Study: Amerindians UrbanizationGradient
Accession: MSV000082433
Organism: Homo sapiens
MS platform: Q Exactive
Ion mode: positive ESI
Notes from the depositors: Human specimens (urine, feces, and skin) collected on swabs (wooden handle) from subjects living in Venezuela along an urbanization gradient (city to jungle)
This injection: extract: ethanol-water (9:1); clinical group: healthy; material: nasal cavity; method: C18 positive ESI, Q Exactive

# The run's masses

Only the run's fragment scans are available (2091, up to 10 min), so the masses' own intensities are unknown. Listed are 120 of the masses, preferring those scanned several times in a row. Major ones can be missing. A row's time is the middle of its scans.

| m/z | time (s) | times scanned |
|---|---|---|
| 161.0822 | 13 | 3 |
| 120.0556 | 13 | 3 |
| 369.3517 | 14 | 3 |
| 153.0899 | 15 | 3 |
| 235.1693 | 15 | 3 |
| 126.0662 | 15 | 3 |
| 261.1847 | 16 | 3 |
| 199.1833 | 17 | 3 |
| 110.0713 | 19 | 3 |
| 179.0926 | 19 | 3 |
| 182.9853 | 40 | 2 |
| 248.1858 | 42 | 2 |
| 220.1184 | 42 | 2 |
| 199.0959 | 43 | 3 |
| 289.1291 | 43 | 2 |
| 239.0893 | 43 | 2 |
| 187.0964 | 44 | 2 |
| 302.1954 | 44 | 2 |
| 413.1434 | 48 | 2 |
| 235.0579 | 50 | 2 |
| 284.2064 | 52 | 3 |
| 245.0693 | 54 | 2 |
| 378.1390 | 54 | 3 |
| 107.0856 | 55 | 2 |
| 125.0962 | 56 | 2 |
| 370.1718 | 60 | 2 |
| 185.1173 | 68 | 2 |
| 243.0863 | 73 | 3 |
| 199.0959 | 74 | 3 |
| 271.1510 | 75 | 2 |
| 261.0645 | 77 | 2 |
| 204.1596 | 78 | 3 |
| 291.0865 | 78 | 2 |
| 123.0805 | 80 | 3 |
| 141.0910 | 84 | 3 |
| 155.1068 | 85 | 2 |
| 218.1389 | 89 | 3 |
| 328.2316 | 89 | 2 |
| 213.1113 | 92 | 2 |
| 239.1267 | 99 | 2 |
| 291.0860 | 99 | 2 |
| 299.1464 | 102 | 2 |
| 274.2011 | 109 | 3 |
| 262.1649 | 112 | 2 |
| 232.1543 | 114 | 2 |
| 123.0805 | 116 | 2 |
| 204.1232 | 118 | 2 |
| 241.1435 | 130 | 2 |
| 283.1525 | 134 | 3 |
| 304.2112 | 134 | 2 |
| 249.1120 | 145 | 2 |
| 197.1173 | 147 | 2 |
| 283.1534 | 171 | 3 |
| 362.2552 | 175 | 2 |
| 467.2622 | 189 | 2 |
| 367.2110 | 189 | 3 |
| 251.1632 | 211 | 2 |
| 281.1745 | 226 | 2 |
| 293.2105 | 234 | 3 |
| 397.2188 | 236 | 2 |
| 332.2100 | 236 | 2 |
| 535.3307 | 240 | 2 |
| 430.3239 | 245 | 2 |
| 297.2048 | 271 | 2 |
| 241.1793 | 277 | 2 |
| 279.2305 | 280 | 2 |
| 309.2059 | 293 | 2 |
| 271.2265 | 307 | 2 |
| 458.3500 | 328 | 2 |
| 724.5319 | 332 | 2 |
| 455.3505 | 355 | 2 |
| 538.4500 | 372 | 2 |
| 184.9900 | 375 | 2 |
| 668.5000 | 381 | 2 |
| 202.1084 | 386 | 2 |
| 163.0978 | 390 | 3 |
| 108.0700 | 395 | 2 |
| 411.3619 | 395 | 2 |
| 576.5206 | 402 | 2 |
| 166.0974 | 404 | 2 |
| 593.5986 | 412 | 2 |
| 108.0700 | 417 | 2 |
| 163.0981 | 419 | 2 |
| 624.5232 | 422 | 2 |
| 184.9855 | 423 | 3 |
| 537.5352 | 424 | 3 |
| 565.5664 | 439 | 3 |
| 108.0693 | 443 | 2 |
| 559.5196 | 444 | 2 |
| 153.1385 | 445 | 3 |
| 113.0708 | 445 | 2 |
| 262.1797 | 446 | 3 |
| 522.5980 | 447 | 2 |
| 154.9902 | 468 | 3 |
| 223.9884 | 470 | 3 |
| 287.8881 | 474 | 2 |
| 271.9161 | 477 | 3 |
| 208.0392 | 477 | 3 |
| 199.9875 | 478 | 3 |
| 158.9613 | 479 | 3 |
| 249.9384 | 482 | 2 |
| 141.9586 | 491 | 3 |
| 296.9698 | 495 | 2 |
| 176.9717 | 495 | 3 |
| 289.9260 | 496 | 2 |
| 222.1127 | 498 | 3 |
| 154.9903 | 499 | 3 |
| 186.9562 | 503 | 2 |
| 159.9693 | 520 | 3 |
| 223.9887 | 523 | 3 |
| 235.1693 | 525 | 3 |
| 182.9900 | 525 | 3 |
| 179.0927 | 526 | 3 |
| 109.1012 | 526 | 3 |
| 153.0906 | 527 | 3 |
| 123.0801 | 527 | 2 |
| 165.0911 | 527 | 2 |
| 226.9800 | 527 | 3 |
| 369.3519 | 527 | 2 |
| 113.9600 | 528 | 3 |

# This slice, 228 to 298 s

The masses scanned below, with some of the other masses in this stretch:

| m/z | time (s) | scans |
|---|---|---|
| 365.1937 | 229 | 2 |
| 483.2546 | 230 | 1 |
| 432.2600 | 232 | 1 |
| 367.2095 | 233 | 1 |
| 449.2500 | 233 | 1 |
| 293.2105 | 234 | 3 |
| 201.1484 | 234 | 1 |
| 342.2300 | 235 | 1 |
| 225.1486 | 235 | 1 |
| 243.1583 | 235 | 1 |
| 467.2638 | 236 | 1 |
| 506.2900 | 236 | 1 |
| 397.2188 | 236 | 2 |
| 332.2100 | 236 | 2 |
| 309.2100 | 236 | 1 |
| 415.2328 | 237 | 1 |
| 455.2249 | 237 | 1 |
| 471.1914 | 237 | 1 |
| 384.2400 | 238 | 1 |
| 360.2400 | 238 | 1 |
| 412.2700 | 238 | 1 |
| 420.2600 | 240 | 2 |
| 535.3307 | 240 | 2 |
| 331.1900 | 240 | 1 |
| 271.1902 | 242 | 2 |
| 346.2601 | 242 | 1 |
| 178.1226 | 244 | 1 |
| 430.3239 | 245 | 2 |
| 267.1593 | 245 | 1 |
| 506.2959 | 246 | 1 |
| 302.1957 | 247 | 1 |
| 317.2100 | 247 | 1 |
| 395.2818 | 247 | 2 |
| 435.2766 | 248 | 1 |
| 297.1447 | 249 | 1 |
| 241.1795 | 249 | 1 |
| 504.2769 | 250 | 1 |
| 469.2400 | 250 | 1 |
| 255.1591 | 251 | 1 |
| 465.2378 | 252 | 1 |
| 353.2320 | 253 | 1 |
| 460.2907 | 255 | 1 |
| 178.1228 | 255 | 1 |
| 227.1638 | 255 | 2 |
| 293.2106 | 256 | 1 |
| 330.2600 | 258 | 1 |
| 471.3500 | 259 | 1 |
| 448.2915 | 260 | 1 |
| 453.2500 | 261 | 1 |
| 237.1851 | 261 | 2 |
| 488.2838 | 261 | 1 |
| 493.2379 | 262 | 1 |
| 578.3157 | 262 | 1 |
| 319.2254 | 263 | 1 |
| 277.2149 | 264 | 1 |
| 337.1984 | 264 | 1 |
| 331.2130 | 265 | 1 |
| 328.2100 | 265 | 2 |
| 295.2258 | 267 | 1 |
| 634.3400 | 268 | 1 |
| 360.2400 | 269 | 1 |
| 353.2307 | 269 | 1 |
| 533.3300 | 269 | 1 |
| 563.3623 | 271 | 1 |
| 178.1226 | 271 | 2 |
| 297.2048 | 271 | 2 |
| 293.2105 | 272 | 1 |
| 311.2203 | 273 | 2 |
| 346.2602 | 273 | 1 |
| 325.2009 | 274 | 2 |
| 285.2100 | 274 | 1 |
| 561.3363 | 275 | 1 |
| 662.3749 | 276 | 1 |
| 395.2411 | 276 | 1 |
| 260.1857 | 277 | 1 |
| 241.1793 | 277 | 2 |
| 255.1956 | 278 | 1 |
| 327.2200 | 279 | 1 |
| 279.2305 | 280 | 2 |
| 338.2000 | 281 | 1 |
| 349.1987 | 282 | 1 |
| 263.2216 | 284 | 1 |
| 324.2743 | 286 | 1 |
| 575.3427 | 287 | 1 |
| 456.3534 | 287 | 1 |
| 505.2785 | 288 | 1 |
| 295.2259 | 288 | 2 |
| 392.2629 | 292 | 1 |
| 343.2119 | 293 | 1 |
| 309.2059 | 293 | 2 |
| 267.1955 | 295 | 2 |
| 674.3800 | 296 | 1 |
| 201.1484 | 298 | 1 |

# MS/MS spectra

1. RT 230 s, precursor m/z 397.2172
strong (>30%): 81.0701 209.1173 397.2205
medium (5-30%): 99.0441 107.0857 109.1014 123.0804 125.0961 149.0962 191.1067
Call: Small ions: 149.0962 C10H13O+, 109.1014 C8H13+, 107.0857 C8H11+, 99.0441 C5H7O2+, 81.0701 C6H9+. Candidate ion formulas, none certain: C16H33N2O9+ 0.17.

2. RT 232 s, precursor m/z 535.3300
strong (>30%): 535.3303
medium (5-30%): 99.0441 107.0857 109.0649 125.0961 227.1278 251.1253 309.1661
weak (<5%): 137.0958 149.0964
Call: Small ions: 149.0964 C10H13O+, 109.0649 C7H9O+, 107.0857 C8H11+, 99.0441 C5H7O2+.

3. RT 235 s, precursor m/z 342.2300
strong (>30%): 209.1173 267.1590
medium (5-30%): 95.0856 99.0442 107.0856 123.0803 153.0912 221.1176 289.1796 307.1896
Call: Small ions: 107.0856 C8H11+, 99.0442 C5H7O2+, 95.0856 C7H11+.

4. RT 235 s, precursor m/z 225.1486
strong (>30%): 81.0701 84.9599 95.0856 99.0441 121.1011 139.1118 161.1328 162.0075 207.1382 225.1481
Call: C13H21O3+; most likely C13H20O3 as [M+H]+. No structure assigned. (p = 0.84).
Fragment ions: 225.1481: C13H21O3+ (precursor); 207.1382: C13H19O2+; 161.1328: C12H17+; 139.1118: C9H15O+; 99.0441: C5H7O2+; 95.0856: C7H11+; 81.0701: C6H9+

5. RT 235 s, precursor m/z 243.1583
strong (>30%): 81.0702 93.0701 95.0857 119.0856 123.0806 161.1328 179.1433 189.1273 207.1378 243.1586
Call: C13H23O4+; most likely C13H22O4 as [M+H]+. No structure assigned. (p = 0.92). Likely class: Fatty Acyls.
Fragment ions: 243.1586: C13H23O4+ (precursor); 207.1378: C13H19O2+; 189.1273: C13H17O+; 179.1433: C12H19O+; 161.1328: C12H17+; 119.0856: C9H11+; 95.0857: C7H11+; 93.0701: C7H9+; 81.0702: C6H9+

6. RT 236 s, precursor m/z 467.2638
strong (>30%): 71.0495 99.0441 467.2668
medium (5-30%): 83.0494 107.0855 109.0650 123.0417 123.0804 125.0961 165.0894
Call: Best ion formula, uncertain: C25H39O8+. This ion alone may not settle the call. (p = 0.86).
Fragment ions: 467.2668: C25H39O8+ (precursor); 109.0650: C7H9O+; 107.0855: C8H11+; 99.0441: C5H7O2+; 83.0494: C5H7O+; 71.0495: C4H7O+

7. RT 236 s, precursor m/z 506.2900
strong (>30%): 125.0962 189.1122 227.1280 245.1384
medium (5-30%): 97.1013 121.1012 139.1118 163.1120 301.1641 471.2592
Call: Small ions: 163.1120 C11H15O+, 139.1118 C9H15O+, 97.1013 C7H13+.

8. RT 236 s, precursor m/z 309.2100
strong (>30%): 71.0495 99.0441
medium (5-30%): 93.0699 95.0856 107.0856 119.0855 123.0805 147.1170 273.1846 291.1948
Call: Small ions: 147.1170 C11H15+, 119.0855 C9H11+, 107.0856 C8H11+, 99.0441 C5H7O2+, 95.0856 C7H11+, 93.0699 C7H9+, 71.0495 C4H7O+.

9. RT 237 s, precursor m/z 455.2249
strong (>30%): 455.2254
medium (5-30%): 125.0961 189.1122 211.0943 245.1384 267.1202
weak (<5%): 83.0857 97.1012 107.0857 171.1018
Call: Best ion formula, uncertain: C21H36NaO9+.
Fragment ions: 455.2254: C21H36NaO9+ (precursor); 267.1202: C12H20NaO5+; 245.1384: C12H21O5+; 211.0943: C9H16NaO4+; 189.1122: C9H17O4+; 171.1018: C9H15O3+; 107.0857: C8H11+; 97.1012: C7H13+; 83.0857: C6H11+

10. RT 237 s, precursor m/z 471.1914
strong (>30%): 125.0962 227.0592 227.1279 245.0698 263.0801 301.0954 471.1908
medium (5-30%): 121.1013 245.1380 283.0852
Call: Candidate ion formulas, none certain: C20H31N4O7S+ 0.08.

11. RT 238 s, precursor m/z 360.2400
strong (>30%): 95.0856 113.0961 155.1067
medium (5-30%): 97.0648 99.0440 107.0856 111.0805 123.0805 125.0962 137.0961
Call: C18H34NO6+; most likely C18H30O6 as [M+NH4]+. No structure assigned. (p = 0.97).
Fragment ions: 155.1067: C9H15O2+; 137.0961: C9H13O+; 113.0961: C7H13O+; 111.0805: C7H11O+; 107.0856: C8H11+; 99.0440: C5H7O2+; 97.0648: C6H9O+; 95.0856: C7H11+

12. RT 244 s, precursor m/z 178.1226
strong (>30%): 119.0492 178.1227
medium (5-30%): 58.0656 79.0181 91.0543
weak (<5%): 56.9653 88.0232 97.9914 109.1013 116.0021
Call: Ion formula C11H16NO+; adduct and structure open. (p = 1.00).
Fragment ions: 178.1227: C11H16NO+ (precursor); 119.0492: C8H7O+; 109.1013: C8H13+; 91.0543: C7H7+; 79.0181: C5H3O+; 58.0656: C3H8N+
Ranked candidates for C11H16NO [M]+: (2-formylphenyl)methyl-trimethylazanium, C[N+](C)(C)Cc1ccccc1C=O, p=16%; trimethyl(phenacyl)azanium, C[N+](C)(C)CC(=O)c1ccccc1, p=9%; (3-formylphenyl)methyl-trimethylazanium, C[N+](C)(C)Cc1cccc(C=O)c1, p=6%; something else, p=69%

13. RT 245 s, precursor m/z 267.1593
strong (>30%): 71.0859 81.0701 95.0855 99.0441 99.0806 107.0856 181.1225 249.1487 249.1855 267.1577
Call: Ion formula C15H23O4+; adduct and structure open. (p = 1.00).
Fragment ions: 267.1577: C15H23O4+ (precursor); 249.1487: C15H21O3+; 181.1225: C11H17O2+; 107.0856: C8H11+; 99.0806: C6H11O+; 99.0441: C5H7O2+; 95.0855: C7H11+; 81.0701: C6H9+; 71.0859: C5H11+

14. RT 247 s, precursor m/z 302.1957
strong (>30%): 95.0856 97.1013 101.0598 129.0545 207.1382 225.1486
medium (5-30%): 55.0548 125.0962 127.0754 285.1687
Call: Ion formula C15H28NO5+; adduct and structure open. (p = 0.99).
Fragment ions: 285.1687: C15H25O5+; 225.1486: C13H21O3+; 207.1382: C13H19O2+; 129.0545: C6H9O3+; 127.0754: C7H11O2+; 101.0598: C5H9O2+; 97.1013: C7H13+; 95.0856: C7H11+; 55.0548: C4H7+

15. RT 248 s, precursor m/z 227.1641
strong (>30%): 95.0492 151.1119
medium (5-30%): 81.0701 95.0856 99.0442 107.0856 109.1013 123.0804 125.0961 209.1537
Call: C13H23O3+; most likely C13H22O3 as [M+H]+. No structure assigned. (p = 0.92).
Fragment ions: 209.1537: C13H21O2+; 151.1119: C10H15O+; 109.1013: C8H13+; 107.0856: C8H11+; 99.0442: C5H7O2+; 95.0856: C7H11+; 95.0492: C6H7O+; 81.0701: C6H9+

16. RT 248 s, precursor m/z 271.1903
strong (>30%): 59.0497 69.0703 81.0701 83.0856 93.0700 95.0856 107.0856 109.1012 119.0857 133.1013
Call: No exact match. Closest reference: Nephrosteranic acid, CCCCCCCCCCCC1OC(=O)C(C)C1C(=O)O ([M+H]+ 299.2217), shifted by -28.0313 (-C2H4). Ion C15H27O4+, neutral C15H26O4. Treat the relationship as a lead only.
Fragment ions: 119.0857: C9H11+; 109.1012: C8H13+; 107.0856: C8H11+; 95.0856: C7H11+; 93.0700: C7H9+; 83.0856: C6H11+; 81.0701: C6H9+; 69.0703: C5H9+

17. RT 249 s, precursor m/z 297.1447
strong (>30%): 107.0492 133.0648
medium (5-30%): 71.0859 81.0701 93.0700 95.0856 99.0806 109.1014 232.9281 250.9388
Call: Small ions: 109.1014 C8H13+, 107.0492 C7H7O+, 99.0806 C6H11O+, 95.0856 C7H11+, 93.0700 C7H9+, 81.0701 C6H9+, 71.0859 C5H11+. Candidate ion formulas, none certain: C14H21N2O5+ 0.21.

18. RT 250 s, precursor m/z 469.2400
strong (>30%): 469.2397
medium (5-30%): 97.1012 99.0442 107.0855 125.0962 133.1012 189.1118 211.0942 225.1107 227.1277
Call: C22H38NaO9+; most likely C22H38O9 as [M+Na]+. No structure assigned. (p = 0.90).
Fragment ions: 469.2397: C22H38NaO9+ (precursor); 227.1277: C12H19O4+; 225.1107: C10H18NaO4+; 211.0942: C9H16NaO4+; 189.1118: C9H17O4+; 107.0855: C8H11+; 99.0442: C5H7O2+; 97.1012: C7H13+

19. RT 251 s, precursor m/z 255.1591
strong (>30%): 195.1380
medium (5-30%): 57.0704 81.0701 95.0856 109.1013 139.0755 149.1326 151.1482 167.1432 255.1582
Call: Ion formula C14H23O4+; adduct and structure open. (p = 0.99).
Fragment ions: 255.1582: C14H23O4+ (precursor); 195.1380: C12H19O2+; 167.1432: C11H19O+; 151.1482: C11H19+; 149.1326: C11H17+; 139.0755: C8H11O2+; 109.1013: C8H13+; 95.0856: C7H11+; 81.0701: C6H9+; 57.0704: C4H9+

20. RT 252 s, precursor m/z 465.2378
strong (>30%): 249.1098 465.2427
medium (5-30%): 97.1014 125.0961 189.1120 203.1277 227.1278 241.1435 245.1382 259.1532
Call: Small ions: 97.1014 C7H13+.

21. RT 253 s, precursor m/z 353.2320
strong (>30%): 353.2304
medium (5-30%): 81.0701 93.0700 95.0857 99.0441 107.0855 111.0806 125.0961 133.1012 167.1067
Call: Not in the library, but it fragments like Sterebin A (CC(=O)C=CC1C(C)(O)C(O)C(O)C2C(C)(C)CCCC21C) offset by +42.0106 = +C2H2O. Ion C20H33O5+, neutral C20H32O5. Treat the relationship as a lead only.
Fragment ions: 353.2304: C20H33O5+ (precursor); 167.1067: C10H15O2+; 111.0806: C7H11O+; 107.0855: C8H11+; 99.0441: C5H7O2+; 95.0857: C7H11+; 93.0700: C7H9+; 81.0701: C6H9+

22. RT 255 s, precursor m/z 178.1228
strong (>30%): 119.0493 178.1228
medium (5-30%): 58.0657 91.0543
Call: Ion formula C11H16NO+; adduct and structure open. (p = 1.00).
Fragment ions: 178.1228: C11H16NO+ (precursor); 119.0493: C8H7O+; 91.0543: C7H7+; 58.0657: C3H8N+
Ranked candidates for C11H16NO [M]+: (3-formylphenyl)methyl-trimethylazanium, C[N+](C)(C)Cc1cccc(C=O)c1, p=31%; (2-formylphenyl)methyl-trimethylazanium, C[N+](C)(C)Cc1ccccc1C=O, p=27%; trimethyl(phenacyl)azanium, C[N+](C)(C)CC(=O)c1ccccc1, p=16%; (4-formylphenyl)methyl-trimethylazanium, C[N+](C)(C)Cc1ccc(C=O)cc1, p=4%; something else, p=22%

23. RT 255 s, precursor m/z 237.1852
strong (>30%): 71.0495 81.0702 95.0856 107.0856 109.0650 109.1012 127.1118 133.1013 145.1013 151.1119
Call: Ion formula C15H25O2+; adduct and structure open. (p = 1.00).
Fragment ions: 151.1119: C10H15O+; 127.1118: C8H15O+; 109.1012: C8H13+; 109.0650: C7H9O+; 107.0856: C8H11+; 95.0856: C7H11+; 81.0702: C6H9+; 71.0495: C4H7O+

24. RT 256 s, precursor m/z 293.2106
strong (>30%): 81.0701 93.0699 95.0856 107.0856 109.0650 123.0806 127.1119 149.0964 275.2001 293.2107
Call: Ion formula C18H29O3+; adduct and structure open. (p = 1.00).
Fragment ions: 293.2107: C18H29O3+ (precursor); 275.2001: C18H27O2+; 149.0964: C10H13O+; 127.1119: C8H15O+; 109.0650: C7H9O+; 107.0856: C8H11+; 95.0856: C7H11+; 93.0699: C7H9+; 81.0701: C6H9+

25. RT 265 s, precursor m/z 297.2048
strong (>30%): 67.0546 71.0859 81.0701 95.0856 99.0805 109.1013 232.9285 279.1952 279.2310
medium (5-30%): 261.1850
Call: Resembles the [M+H]+ spectrum of FA 18:3;O (m/z 295.2268); the precursor differs by +O -CH2. So [M+H]+ of C17H28O4. The link is tentative.
Fragment ions: 279.1952: C17H27O3+; 109.1013: C8H13+; 99.0805: C6H11O+; 95.0856: C7H11+; 81.0701: C6H9+; 71.0859: C5H11+; 67.0546: C5H7+

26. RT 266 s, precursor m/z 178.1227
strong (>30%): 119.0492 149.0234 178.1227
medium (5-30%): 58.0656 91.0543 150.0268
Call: C11H16NO+; most likely C11H16NO as [M]+. No structure assigned. (p = 0.90).
Fragment ions: 178.1227: C11H16NO+ (precursor); 119.0492: C8H7O+; 91.0543: C7H7+; 58.0656: C3H8N+

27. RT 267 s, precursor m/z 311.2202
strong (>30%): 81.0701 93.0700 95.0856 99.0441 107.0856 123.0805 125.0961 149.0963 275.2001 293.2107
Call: Ion formula C18H31O4+; adduct and structure open. (p = 1.00).
Fragment ions: 293.2107: C18H29O3+; 275.2001: C18H27O2+; 149.0963: C10H13O+; 107.0856: C8H11+; 99.0441: C5H7O2+; 95.0856: C7H11+; 93.0700: C7H9+; 81.0701: C6H9+

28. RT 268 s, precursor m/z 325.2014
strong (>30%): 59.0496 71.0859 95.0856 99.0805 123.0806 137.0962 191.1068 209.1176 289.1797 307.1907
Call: Ion formula C18H29O5+; adduct and structure open. (p = 0.97).
Fragment ions: 307.1907: C18H27O4+; 289.1797: C18H25O3+; 209.1176: C12H17O3+; 191.1068: C12H15O2+; 137.0962: C9H13O+; 99.0805: C6H11O+; 95.0856: C7H11+; 71.0859: C5H11+; 59.0496: C3H7O+

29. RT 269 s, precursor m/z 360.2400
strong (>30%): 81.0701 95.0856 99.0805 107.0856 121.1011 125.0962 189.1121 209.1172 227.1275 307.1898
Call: C18H34NO6+; most likely C18H30O6 as [M+NH4]+. No structure assigned. (p = 0.97).
Fragment ions: 307.1898: C18H27O4+; 227.1275: C12H19O4+; 189.1121: C9H17O4+; 107.0856: C8H11+; 99.0805: C6H11O+; 95.0856: C7H11+; 81.0701: C6H9+

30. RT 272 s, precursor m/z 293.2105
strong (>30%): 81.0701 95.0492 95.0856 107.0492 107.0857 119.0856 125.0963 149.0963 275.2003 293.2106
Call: Ion formula C18H29O3+; adduct and structure open. (p = 1.00).
Fragment ions: 293.2106: C18H29O3+ (precursor); 275.2003: C18H27O2+; 149.0963: C10H13O+; 119.0856: C9H11+; 107.0857: C8H11+; 107.0492: C7H7O+; 95.0856: C7H11+; 95.0492: C6H7O+; 81.0701: C6H9+

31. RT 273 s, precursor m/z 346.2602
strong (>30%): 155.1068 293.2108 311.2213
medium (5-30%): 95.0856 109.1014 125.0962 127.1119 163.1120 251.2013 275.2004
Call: C18H36NO5+; most likely C18H32O5 as [M+NH4]+. No structure assigned. (p = 0.95).
Fragment ions: 311.2213: C18H31O4+; 293.2108: C18H29O3+; 275.2004: C18H27O2+; 251.2013: C16H27O2+; 163.1120: C11H15O+; 155.1068: C9H15O2+; 127.1119: C8H15O+; 109.1014: C8H13+; 95.0856: C7H11+

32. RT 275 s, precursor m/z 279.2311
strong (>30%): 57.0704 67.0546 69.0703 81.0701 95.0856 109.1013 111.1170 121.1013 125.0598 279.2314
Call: Ion formula C18H31O2+; adduct and structure open. (p = 1.00).
Fragment ions: 279.2314: C18H31O2+ (precursor); 125.0598: C7H9O2+; 111.1170: C8H15+; 109.1013: C8H13+; 95.0856: C7H11+; 81.0701: C6H9+; 69.0703: C5H9+; 67.0546: C5H7+; 57.0704: C4H9+

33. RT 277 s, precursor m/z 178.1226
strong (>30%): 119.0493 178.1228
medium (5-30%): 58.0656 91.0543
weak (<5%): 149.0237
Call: Ion formula C11H16NO+; adduct and structure open. (p = 1.00). Likely class: Benzene and substituted derivatives.
Fragment ions: 178.1228: C11H16NO+ (precursor); 119.0493: C8H7O+; 91.0543: C7H7+; 58.0656: C3H8N+
Ranked candidates for C11H16NO [M]+: (3-formylphenyl)methyl-trimethylazanium, C[N+](C)(C)Cc1cccc(C=O)c1, p=31%; (2-formylphenyl)methyl-trimethylazanium, C[N+](C)(C)Cc1ccccc1C=O, p=27%; trimethyl(phenacyl)azanium, C[N+](C)(C)CC(=O)c1ccccc1, p=16%; (4-formylphenyl)methyl-trimethylazanium, C[N+](C)(C)Cc1ccc(C=O)cc1, p=4%; something else, p=22%

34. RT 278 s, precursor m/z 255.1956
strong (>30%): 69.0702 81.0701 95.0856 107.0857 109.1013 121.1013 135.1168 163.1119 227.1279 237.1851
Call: Ion formula C15H27O3+; adduct and structure open. (p = 0.99).
Fragment ions: 237.1851: C15H25O2+; 135.1168: C10H15+; 109.1013: C8H13+; 107.0857: C8H11+; 95.0856: C7H11+; 81.0701: C6H9+; 69.0702: C5H9+

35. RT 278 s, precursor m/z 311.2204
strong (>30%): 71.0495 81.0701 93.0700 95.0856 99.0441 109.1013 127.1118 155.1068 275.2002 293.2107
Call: Ion formula C18H31O4+; adduct and structure open. (p = 1.00).
Fragment ions: 293.2107: C18H29O3+; 275.2002: C18H27O2+; 155.1068: C9H15O2+; 127.1118: C8H15O+; 109.1013: C8H13+; 99.0441: C5H7O2+; 95.0856: C7H11+; 93.0700: C7H9+; 81.0701: C6H9+; 71.0495: C4H7O+

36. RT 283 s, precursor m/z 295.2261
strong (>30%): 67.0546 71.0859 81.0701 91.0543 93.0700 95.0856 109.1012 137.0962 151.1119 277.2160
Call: Ion formula C18H31O3+; adduct and structure open. (p = 1.00).
Fragment ions: 277.2160: C18H29O2+; 151.1119: C10H15O+; 137.0962: C9H13O+; 109.1012: C8H13+; 95.0856: C7H11+; 93.0700: C7H9+; 91.0543: C7H7+; 81.0701: C6H9+; 71.0859: C5H11+; 67.0546: C5H7+

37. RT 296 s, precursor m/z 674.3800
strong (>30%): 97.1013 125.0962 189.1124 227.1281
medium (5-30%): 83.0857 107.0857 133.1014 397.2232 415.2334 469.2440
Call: Small ions: 107.0857 C8H11+, 97.1013 C7H13+, 83.0857 C6H11+.

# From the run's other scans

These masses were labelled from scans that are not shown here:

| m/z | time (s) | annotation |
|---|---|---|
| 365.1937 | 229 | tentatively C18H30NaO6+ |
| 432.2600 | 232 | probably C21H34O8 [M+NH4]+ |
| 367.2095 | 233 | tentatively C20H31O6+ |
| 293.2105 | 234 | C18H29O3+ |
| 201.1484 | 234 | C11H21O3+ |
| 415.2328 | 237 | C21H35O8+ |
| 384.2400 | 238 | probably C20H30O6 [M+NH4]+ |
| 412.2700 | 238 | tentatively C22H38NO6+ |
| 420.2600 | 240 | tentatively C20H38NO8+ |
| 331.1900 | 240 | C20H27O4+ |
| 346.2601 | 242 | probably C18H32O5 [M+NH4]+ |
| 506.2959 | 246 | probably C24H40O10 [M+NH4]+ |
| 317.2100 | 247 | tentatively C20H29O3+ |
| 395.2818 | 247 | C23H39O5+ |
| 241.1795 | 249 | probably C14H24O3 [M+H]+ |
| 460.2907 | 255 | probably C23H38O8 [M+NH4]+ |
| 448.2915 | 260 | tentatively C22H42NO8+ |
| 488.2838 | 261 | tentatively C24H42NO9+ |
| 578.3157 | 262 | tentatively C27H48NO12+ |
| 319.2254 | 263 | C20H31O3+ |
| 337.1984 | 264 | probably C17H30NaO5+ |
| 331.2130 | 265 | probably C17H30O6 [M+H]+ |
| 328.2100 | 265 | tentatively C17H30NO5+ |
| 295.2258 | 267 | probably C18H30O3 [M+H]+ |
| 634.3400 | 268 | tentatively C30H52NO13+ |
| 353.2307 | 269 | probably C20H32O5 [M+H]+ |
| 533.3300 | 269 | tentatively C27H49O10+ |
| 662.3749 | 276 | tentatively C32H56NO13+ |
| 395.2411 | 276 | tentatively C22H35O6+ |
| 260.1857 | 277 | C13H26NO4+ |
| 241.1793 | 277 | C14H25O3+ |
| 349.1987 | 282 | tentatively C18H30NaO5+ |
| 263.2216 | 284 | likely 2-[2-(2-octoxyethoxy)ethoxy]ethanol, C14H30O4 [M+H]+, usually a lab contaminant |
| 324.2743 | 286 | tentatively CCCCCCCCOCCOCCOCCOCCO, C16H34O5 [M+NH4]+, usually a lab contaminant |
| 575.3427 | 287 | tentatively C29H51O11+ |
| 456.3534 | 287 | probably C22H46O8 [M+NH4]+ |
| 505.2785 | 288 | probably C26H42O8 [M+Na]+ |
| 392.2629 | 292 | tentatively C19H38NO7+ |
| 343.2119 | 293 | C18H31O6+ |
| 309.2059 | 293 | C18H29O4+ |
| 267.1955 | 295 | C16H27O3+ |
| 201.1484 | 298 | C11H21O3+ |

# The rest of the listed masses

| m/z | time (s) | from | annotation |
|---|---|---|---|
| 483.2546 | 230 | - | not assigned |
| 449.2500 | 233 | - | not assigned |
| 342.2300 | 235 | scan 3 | not assigned |
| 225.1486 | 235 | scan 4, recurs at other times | probably C13H20O3 [M+H]+ (perhaps background, or a peak's tail) |
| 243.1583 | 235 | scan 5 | probably C13H22O4 [M+H]+ |
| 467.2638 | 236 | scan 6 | tentatively C25H39O8+ |
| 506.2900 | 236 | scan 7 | not assigned |
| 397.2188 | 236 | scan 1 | not assigned |
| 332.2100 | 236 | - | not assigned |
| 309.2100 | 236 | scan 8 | not assigned |
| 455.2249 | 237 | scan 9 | tentatively C21H36NaO9+ |
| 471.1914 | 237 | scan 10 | not assigned |
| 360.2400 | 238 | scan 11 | probably C18H30O6 [M+NH4]+ |
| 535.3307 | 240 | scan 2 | not assigned |
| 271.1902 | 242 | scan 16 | probably C15H26O4 [M+H]+ |
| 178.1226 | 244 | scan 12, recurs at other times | C11H16NO+ (perhaps background, or a peak's tail) |
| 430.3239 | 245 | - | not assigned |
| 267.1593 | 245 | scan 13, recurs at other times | C15H23O4+ (perhaps background, or a peak's tail) |
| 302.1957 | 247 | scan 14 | C15H28NO5+ |
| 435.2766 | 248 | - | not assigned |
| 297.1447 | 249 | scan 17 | not assigned |
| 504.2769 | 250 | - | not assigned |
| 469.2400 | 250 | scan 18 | probably C22H38O9 [M+Na]+ |
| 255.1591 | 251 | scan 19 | C14H23O4+ |
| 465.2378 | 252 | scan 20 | not assigned |
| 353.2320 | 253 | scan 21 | C20H33O5+ |
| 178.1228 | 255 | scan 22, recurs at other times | C11H16NO+ (perhaps background, or a peak's tail) |
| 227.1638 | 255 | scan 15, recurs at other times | probably C13H22O3 [M+H]+ (perhaps background, or a peak's tail) |
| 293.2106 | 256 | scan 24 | C18H29O3+ |
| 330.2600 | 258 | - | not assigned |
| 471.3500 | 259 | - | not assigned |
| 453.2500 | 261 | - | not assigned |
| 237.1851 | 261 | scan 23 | C15H25O2+ |
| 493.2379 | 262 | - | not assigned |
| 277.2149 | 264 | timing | probably [M+H-H2O]+ of the molecule that gives 295.2258 (C18H30O3) |
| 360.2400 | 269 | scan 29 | probably C18H30O6 [M+NH4]+ |
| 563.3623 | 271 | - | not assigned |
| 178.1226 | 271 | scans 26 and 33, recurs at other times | probably C11H16NO [M]+ (perhaps background, or a peak's tail) |
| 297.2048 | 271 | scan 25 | probably C17H28O4 [M+H]+ |
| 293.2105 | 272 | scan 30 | C18H29O3+ |
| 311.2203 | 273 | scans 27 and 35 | C18H31O4+ |
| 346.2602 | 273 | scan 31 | probably C18H32O5 [M+NH4]+ |
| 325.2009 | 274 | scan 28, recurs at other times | C18H29O5+ (perhaps background, or a peak's tail) |
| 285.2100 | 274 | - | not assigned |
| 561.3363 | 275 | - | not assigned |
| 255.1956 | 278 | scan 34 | C15H27O3+ |
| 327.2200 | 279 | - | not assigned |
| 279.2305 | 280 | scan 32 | C18H31O2+ |
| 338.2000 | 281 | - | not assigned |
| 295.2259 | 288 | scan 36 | C18H31O3+ |
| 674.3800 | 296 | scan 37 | not assigned |

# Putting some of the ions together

- At 267 s, 2 masses probably come from one molecule, C18H30O3: 295.2258 [M+H]+ and 277.2149 [M+H-H2O]+.